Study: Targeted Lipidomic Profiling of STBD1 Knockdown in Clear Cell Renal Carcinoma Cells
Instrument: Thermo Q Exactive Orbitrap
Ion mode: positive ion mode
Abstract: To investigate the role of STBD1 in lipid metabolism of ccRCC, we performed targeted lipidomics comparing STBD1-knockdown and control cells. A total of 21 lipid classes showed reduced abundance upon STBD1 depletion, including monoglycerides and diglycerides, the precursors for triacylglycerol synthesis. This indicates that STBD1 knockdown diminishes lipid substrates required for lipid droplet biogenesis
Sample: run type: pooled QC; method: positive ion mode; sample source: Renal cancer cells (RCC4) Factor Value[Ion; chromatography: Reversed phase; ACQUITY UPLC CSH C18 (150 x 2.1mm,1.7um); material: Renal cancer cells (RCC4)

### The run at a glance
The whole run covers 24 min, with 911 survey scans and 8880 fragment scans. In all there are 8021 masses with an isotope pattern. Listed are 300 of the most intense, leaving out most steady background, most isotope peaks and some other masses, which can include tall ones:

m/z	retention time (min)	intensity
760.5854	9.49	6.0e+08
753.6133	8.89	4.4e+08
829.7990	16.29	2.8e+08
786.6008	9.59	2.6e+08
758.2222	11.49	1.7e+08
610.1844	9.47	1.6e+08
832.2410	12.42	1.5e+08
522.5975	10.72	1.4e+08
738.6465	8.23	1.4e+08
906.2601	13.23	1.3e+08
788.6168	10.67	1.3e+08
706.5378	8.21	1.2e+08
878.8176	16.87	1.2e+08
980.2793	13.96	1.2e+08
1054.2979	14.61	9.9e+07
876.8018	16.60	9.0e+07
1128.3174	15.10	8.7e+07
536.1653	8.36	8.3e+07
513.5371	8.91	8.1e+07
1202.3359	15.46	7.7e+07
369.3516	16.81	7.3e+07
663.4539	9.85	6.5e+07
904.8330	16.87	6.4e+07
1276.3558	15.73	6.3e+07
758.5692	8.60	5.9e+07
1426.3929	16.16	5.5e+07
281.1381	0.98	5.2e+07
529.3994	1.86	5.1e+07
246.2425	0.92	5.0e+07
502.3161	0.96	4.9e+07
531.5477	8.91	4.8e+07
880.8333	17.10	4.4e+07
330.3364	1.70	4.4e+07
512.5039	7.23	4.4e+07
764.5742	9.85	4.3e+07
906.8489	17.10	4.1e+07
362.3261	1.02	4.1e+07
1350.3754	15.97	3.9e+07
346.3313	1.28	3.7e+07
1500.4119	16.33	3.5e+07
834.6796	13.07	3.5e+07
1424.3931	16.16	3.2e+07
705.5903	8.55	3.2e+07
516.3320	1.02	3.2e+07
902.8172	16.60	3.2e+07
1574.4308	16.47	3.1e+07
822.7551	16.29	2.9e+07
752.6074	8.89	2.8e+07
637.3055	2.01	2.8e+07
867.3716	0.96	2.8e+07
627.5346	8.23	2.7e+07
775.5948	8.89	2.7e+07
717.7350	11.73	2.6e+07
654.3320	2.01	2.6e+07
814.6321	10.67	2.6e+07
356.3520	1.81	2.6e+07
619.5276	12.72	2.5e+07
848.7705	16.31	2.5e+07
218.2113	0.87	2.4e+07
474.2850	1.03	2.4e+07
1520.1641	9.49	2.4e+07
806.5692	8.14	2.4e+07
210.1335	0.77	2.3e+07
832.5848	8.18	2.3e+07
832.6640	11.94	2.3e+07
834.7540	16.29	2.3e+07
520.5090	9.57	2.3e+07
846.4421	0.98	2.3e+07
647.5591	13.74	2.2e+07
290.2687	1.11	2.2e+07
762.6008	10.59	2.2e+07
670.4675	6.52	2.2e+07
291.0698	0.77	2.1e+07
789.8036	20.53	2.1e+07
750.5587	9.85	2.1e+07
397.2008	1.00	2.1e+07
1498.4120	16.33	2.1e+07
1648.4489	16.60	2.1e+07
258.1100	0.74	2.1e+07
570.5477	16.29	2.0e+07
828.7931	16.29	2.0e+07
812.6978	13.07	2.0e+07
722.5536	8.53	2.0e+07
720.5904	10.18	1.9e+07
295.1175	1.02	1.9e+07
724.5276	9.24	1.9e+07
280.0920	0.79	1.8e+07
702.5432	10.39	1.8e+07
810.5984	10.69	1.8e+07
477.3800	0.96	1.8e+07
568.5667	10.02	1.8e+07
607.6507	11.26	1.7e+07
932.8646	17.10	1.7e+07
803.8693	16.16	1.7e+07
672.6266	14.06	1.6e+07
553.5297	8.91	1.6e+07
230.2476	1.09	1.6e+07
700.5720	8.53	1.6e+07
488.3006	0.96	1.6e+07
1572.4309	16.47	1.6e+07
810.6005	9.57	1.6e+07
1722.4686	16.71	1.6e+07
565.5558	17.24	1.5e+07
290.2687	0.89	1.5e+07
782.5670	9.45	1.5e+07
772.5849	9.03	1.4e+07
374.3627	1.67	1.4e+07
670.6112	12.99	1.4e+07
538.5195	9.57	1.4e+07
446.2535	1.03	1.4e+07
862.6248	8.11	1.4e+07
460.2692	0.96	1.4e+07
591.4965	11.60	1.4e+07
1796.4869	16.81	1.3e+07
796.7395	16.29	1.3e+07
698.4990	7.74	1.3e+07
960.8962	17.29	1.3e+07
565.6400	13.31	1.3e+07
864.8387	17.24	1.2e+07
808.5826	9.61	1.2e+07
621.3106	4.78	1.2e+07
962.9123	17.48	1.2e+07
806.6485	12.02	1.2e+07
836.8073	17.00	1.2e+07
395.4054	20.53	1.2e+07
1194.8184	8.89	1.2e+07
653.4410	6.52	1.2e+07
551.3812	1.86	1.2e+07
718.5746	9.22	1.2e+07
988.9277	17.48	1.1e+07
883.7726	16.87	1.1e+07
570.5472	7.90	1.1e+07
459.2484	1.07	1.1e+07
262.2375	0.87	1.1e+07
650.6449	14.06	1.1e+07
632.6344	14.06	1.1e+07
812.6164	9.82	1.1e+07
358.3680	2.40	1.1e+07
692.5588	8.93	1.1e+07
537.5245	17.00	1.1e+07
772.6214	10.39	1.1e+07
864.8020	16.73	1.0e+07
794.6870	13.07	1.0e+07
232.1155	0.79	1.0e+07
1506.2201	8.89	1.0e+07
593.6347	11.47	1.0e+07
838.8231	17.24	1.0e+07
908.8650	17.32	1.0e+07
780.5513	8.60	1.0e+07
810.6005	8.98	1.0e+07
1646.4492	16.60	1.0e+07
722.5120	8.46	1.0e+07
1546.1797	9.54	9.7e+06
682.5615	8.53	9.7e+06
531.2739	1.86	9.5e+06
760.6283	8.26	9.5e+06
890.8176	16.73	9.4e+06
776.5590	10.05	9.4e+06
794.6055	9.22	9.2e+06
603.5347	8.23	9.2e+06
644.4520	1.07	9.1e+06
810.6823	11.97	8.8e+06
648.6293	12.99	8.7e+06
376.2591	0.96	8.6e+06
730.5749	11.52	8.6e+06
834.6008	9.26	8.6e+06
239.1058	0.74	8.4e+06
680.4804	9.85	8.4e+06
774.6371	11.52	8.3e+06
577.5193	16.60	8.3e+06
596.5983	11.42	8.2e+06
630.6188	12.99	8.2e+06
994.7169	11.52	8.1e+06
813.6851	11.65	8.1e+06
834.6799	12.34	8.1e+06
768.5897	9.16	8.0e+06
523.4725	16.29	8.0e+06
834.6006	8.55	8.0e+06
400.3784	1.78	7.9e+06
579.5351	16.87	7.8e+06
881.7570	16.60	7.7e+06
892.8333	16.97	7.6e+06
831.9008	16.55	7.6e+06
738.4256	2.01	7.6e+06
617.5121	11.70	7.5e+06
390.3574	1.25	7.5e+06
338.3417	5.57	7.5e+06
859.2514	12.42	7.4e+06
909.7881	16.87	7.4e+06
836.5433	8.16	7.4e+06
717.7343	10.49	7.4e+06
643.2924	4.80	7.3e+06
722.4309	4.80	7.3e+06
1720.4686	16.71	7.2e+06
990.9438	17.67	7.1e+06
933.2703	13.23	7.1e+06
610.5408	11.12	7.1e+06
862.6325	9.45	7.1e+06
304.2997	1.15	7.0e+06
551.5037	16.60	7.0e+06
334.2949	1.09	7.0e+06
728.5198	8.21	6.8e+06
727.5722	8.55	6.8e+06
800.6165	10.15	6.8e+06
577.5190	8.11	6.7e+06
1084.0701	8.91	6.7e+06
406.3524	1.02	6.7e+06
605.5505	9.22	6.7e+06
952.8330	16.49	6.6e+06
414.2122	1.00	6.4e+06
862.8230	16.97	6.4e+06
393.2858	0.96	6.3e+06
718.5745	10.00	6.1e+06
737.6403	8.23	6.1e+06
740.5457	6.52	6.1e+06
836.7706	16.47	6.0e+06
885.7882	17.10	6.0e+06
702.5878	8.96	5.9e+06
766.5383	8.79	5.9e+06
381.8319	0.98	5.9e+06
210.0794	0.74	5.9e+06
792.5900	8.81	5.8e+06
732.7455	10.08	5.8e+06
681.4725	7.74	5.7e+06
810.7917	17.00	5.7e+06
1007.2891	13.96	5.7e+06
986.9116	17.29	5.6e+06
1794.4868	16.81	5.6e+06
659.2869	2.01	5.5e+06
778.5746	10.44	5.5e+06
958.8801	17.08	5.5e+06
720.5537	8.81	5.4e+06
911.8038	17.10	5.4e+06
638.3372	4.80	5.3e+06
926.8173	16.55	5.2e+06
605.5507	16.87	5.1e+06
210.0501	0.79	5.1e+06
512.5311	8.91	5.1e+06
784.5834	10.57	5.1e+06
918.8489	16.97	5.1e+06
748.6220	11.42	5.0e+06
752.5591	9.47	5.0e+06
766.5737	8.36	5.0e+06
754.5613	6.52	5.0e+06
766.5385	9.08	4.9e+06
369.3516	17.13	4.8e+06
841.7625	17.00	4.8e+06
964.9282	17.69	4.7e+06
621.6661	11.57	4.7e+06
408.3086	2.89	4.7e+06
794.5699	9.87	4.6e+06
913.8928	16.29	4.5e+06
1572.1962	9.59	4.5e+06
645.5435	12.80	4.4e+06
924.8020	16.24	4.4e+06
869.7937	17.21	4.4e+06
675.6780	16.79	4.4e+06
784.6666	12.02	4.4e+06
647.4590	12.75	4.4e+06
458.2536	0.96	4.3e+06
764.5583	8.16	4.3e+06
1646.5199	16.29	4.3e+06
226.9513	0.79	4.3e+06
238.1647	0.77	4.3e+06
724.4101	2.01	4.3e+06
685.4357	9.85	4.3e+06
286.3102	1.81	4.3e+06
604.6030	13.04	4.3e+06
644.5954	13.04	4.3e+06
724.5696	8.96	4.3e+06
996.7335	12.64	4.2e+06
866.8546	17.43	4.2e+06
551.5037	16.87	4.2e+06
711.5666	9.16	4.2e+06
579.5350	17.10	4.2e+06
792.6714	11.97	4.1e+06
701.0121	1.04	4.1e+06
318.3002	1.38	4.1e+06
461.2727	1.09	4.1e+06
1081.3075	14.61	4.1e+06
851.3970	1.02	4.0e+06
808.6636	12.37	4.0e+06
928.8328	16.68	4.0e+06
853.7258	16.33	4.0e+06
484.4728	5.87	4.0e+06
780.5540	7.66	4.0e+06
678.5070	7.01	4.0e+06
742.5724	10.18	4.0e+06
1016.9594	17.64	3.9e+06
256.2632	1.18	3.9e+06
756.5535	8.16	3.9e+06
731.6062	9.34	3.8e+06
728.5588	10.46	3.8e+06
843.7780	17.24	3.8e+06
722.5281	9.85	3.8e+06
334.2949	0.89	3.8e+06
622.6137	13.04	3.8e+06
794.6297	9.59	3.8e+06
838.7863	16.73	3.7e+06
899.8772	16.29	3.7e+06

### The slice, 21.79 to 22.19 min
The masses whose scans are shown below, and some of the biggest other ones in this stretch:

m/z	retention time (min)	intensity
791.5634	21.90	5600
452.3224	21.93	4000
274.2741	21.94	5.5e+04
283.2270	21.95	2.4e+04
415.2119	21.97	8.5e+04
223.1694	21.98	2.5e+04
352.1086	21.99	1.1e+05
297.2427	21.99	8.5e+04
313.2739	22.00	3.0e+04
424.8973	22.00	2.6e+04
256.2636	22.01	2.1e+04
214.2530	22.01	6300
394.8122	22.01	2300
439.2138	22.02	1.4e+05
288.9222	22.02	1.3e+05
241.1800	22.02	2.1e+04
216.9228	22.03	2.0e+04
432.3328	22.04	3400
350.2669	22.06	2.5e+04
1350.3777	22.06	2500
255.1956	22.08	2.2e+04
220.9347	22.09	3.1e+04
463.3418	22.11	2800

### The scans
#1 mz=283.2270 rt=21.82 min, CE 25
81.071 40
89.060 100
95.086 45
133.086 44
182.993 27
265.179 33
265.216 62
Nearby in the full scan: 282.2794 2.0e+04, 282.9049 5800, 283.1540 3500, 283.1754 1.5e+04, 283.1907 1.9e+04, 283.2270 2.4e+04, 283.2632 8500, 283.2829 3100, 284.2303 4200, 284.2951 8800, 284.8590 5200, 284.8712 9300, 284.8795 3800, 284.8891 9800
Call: C17H31O3+; most likely C17H30O3 as [M+H]+. No structure assigned. The spectrum may be mixed.
Peak assignments: 95.086 C7H11+; 81.071 C6H9+

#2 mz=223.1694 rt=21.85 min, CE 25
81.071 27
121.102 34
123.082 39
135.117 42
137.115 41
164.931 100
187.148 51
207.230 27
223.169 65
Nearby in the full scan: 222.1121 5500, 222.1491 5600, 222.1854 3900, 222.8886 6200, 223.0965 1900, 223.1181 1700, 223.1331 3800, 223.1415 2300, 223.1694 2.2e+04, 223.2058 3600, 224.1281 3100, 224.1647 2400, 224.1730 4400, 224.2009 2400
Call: Best ion formula, uncertain: C14H23O2+. The spectrum may be mixed.
Peak assignments: 223.169 precursor; 187.148 C14H19+; 135.117 C10H15+; 123.082 C8H11O+; 121.102 C9H13+; 81.071 C6H9+
Candidates for C14H22O2 [M+H]+, with the chance of each: 2-ethenyl-2,9,10-trimethyl-1-oxaspiro[4.5]decan-6-one, C=CC1(C)CCC2(O1)C(=O)CCC(C)C2C, p=0.17; 2-ethenyl-2,6,6-trimethyl-1-oxaspiro[4.5]decan-10-one, C=CC1(C)CCC2(O1)C(=O)CCCC2(C)C, p=0.12; CCCC(C(=O)O)=C1CC2CCCC2(C)C1, p=0.08; C=C1CCC2C(CC2(C)C)C(=O)CCC1O, p=0.05; something else, p=0.58

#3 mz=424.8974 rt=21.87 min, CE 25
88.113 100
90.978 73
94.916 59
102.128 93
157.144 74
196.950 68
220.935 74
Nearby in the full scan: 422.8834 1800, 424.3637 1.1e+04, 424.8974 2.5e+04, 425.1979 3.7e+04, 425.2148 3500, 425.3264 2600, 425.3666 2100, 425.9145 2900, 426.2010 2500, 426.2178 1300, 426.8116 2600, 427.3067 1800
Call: Likely inorganic or metal-containing ion. A better scan would help confirm this. The spectrum may be mixed.

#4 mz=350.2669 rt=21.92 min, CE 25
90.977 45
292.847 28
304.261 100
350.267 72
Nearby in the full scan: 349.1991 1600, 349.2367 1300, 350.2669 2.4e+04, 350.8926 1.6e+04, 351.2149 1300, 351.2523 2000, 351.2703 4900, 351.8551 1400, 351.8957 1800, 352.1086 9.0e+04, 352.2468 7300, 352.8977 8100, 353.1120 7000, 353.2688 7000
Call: Best ion formula, uncertain: C19H37NNaO3+.

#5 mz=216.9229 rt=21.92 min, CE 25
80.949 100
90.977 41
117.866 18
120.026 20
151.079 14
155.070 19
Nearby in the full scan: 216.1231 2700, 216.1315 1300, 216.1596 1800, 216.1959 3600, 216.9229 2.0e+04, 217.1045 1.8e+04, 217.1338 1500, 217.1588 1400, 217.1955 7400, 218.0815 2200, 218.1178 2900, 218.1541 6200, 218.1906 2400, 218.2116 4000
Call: Reads as salt cluster ion (C2H2O4ClNa4+). The spectrum may be mixed.

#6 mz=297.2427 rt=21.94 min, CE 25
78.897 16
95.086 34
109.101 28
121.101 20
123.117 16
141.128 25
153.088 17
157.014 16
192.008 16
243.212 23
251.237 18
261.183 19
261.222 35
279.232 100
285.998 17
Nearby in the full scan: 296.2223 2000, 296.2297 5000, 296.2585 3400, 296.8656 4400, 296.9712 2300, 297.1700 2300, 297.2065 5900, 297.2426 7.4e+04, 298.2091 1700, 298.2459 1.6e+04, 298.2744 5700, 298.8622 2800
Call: C18H33O3+; most likely C18H32O3 as [M+H]+. No structure assigned.

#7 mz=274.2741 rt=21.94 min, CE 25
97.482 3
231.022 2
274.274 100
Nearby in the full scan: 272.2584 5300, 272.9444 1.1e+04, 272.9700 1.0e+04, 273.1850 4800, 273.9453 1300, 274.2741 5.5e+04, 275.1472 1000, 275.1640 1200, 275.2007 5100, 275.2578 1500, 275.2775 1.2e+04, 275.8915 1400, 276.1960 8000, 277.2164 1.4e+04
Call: Best ion formula, uncertain: C16H36NO2+. A better scan would help confirm this.

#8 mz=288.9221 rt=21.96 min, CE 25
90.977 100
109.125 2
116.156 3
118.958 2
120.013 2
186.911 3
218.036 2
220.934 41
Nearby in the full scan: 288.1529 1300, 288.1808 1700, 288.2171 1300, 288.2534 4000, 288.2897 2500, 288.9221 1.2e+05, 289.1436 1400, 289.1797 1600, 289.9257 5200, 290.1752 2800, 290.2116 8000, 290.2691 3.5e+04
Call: Likely inorganic or metal-containing ion.

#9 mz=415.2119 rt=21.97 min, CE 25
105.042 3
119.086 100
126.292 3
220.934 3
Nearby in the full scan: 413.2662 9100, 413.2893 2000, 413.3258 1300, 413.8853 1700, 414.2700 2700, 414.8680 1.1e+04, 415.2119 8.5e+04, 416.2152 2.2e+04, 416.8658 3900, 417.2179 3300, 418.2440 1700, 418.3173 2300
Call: Best ion formula, uncertain: C24H31O6+.
Peak assignments: 119.086 C9H11+
Candidates for C24H30O6 [M+H]+, with the chance of each: Dimethyldibenzylidene sorbitol, Cc1ccc(C2OC3COC(c4ccc(C)c(C)c4)OC3C(C(O)CO)O2)cc1C, p=0.28; CCc1ccc(C2OC3COC(c4ccc(CC)cc4)OC3C(C(O)CO)O2)cc1, p=0.06; something else, p=0.66

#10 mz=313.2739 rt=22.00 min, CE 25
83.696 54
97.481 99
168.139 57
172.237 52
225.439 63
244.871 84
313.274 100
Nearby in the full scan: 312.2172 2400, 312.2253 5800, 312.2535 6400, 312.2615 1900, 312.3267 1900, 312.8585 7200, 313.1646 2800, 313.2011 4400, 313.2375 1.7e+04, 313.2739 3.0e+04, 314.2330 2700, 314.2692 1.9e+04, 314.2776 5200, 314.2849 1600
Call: Composition C19H37O3+; not identified further. A better scan would help confirm this. Some main peaks are unassigned, so the spectrum may be mixed. The spectrum may be mixed.

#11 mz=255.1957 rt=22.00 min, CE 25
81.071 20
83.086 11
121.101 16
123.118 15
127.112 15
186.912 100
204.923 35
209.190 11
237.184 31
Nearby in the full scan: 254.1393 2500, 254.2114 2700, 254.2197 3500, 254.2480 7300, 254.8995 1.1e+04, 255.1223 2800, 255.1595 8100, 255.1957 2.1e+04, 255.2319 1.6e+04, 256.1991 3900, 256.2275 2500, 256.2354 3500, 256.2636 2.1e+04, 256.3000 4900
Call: Best ion formula, uncertain: C15H27O3+. Another ion of the same compound would help confirm this. Some main peaks are unassigned, so the spectrum may be mixed. The spectrum may be mixed.

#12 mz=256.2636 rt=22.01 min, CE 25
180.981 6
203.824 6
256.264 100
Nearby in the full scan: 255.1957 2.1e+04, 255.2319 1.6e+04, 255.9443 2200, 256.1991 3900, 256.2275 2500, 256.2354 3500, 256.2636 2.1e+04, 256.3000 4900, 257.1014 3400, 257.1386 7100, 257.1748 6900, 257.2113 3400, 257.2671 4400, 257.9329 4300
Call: Best ion formula, uncertain: C16H34NO+. Another ion of the same compound would help confirm this. The spectrum may be mixed.

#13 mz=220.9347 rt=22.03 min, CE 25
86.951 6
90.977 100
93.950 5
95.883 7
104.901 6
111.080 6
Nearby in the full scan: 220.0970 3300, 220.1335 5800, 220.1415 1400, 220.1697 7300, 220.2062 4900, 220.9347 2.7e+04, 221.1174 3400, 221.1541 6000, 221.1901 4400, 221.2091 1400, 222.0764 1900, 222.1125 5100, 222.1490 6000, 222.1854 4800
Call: Likely inorganic or metal-containing ion.

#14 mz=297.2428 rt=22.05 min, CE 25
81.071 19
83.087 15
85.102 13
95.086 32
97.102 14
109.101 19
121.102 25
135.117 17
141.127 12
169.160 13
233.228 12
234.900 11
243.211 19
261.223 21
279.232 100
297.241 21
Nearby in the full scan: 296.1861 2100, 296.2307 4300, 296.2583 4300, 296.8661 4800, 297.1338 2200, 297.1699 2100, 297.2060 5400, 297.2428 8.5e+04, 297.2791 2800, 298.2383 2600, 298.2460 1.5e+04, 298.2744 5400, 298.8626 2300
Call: Composition C18H33O3+; not identified further.
Peak assignments: 297.241 precursor; 261.223 C18H29O+; 233.228 C17H29+; 169.160 C11H21O+; 141.127 C9H17O+; 135.117 C10H15+; 121.102 C9H13+; 109.101 C8H13+; 97.102 C7H13+; 95.086 C7H11+; 85.102 C6H13+; 83.087 C6H11+; 81.071 C6H9+

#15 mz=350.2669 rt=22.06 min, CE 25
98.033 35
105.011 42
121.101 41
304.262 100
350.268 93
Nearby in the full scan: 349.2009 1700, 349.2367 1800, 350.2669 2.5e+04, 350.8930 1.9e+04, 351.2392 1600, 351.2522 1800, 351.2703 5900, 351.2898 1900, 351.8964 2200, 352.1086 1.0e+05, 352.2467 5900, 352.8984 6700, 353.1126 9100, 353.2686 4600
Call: Best ion formula, uncertain: C19H37NNaO3+.
Peak assignments: 350.268 precursor; 304.262 C18H35NNaO+; 121.101 C9H13+
Candidates for C19H37NO3 [M+Na]+, with the chance of each: Val-C14:0, CCCCCCCCCCCCCC(=O)NC(C(=O)O)C(C)C, p=0.12; Ala-C16:0, CCCCCCCCCCCCCCCC(=O)NC(C)C(=O)O, p=0.04; something else, p=0.84

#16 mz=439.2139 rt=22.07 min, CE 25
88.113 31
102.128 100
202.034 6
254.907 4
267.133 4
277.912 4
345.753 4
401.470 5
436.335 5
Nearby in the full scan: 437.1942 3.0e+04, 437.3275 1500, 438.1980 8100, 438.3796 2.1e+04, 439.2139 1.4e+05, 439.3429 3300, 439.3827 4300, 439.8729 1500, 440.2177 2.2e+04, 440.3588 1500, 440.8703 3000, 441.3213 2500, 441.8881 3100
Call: By mass alone: 102.128 C6H16N+, 88.113 C5H14N+.

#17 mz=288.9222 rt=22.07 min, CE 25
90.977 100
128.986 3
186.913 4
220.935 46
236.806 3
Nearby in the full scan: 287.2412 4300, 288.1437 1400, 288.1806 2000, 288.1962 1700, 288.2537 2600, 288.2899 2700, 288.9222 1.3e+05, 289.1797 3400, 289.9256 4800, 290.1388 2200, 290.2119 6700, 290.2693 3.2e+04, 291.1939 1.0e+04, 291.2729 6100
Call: Likely inorganic or metal-containing ion.

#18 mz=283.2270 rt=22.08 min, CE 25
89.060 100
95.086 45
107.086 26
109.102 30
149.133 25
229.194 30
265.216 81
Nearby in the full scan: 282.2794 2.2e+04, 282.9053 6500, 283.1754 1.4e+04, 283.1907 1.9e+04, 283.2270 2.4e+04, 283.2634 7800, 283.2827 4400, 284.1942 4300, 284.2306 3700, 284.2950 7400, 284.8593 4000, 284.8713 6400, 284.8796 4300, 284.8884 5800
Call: Best ion formula, uncertain: C17H31O3+. The spectrum may be mixed.
Peak assignments: 149.133 C11H17+; 109.102 C8H13+; 107.086 C8H11+; 95.086 C7H11+

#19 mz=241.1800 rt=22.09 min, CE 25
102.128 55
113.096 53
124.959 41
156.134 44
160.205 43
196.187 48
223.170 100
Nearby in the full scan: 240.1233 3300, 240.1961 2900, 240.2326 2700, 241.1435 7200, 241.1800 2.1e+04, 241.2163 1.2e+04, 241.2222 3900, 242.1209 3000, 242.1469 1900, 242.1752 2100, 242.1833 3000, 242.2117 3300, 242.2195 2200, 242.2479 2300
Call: Best ion formula, uncertain: C14H25O3+. The spectrum may be mixed.

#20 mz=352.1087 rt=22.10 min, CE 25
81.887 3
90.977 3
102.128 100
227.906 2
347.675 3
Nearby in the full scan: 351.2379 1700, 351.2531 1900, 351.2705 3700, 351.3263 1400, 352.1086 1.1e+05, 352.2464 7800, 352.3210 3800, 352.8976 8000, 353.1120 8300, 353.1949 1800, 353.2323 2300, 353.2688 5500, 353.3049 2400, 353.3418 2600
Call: By mass alone: 102.128 C6H16N+. Tentative formulas, best first: C9H22NO13+, score 0.49.

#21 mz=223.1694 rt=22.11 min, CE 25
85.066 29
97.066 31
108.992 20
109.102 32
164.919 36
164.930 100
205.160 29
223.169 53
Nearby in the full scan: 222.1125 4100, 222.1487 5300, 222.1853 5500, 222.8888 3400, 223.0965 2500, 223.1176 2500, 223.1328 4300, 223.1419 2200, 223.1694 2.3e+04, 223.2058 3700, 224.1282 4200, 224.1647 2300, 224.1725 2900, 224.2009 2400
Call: Neutral losses: H2O to 205.160. By mass alone: 109.102 C8H13+, 97.066 C6H9O+, 85.066 C5H9O+.

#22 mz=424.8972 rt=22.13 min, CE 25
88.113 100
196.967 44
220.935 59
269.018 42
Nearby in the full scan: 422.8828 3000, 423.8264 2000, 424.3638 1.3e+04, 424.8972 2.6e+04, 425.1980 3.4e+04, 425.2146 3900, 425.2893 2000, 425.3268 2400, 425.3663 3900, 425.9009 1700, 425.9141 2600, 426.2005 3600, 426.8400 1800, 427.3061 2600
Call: Likely inorganic or metal-containing ion. A better scan would help confirm this. The spectrum may be mixed.

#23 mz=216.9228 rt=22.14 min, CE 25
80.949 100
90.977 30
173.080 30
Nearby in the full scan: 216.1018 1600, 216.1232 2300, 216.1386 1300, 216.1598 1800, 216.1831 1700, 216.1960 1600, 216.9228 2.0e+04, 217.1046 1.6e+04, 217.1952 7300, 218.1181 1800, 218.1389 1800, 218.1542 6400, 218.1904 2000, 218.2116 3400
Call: Reads as salt cluster ion (C2H2O4ClNa4+). The spectrum may be mixed.

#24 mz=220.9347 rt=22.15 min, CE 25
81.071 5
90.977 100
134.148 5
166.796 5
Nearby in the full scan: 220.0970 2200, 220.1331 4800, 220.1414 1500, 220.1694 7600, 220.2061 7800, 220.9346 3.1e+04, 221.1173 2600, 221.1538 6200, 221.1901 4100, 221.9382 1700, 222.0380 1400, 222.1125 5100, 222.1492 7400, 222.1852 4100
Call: Likely inorganic or metal-containing ion.

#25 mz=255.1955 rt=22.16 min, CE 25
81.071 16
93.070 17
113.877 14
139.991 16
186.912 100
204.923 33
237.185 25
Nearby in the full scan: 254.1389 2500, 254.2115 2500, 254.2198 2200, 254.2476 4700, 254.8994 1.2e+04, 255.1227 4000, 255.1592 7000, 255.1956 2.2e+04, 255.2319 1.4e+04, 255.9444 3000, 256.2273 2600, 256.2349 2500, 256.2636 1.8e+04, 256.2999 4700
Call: Best ion formula, uncertain: C15H27O3+. Another ion of the same compound would help confirm this. Some main peaks are unassigned, so the spectrum may be mixed. The spectrum may be mixed.

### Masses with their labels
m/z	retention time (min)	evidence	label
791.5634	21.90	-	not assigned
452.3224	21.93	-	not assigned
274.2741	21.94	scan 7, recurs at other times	tentatively C16H36NO2+ (perhaps background, or a peak's tail)
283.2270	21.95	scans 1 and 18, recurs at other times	probably C17H30O3 [M+H]+ (the spectrum may be mixed) (perhaps background, or a peak's tail)
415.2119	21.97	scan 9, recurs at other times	tentatively C24H31O6+ (perhaps background, or a peak's tail)
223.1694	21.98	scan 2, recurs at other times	tentatively C14H23O2+ (the spectrum may be mixed) (perhaps background, or a peak's tail)
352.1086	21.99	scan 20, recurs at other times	not assigned (perhaps background, or a peak's tail)
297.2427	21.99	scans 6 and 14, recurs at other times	probably C18H32O3 [M+H]+ (perhaps background, or a peak's tail)
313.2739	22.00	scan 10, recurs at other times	probably C19H37O3+ (the spectrum may be mixed) (perhaps background, or a peak's tail)
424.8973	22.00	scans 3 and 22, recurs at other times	probably an inorganic or metal-containing ion (perhaps background, or a peak's tail)
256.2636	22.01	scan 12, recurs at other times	tentatively C16H34NO+ (the spectrum may be mixed) (perhaps background, or a peak's tail)
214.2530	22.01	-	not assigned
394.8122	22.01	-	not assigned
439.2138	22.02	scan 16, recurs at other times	not assigned (perhaps background, or a peak's tail)
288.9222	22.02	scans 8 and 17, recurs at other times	probably an inorganic or metal-containing ion (perhaps background, or a peak's tail)
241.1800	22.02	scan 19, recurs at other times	tentatively C14H25O3+ (the spectrum may be mixed) (perhaps background, or a peak's tail)
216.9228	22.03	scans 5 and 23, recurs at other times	probably a salt cluster ion (perhaps background, or a peak's tail)
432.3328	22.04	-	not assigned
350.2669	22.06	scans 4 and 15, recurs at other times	tentatively C19H37NNaO3+ (perhaps background, or a peak's tail)
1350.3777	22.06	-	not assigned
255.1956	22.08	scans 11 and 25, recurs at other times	tentatively C15H27O3+ (the spectrum may be mixed) (perhaps background, or a peak's tail)
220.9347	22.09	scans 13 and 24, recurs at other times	probably an inorganic or metal-containing ion (perhaps background, or a peak's tail)
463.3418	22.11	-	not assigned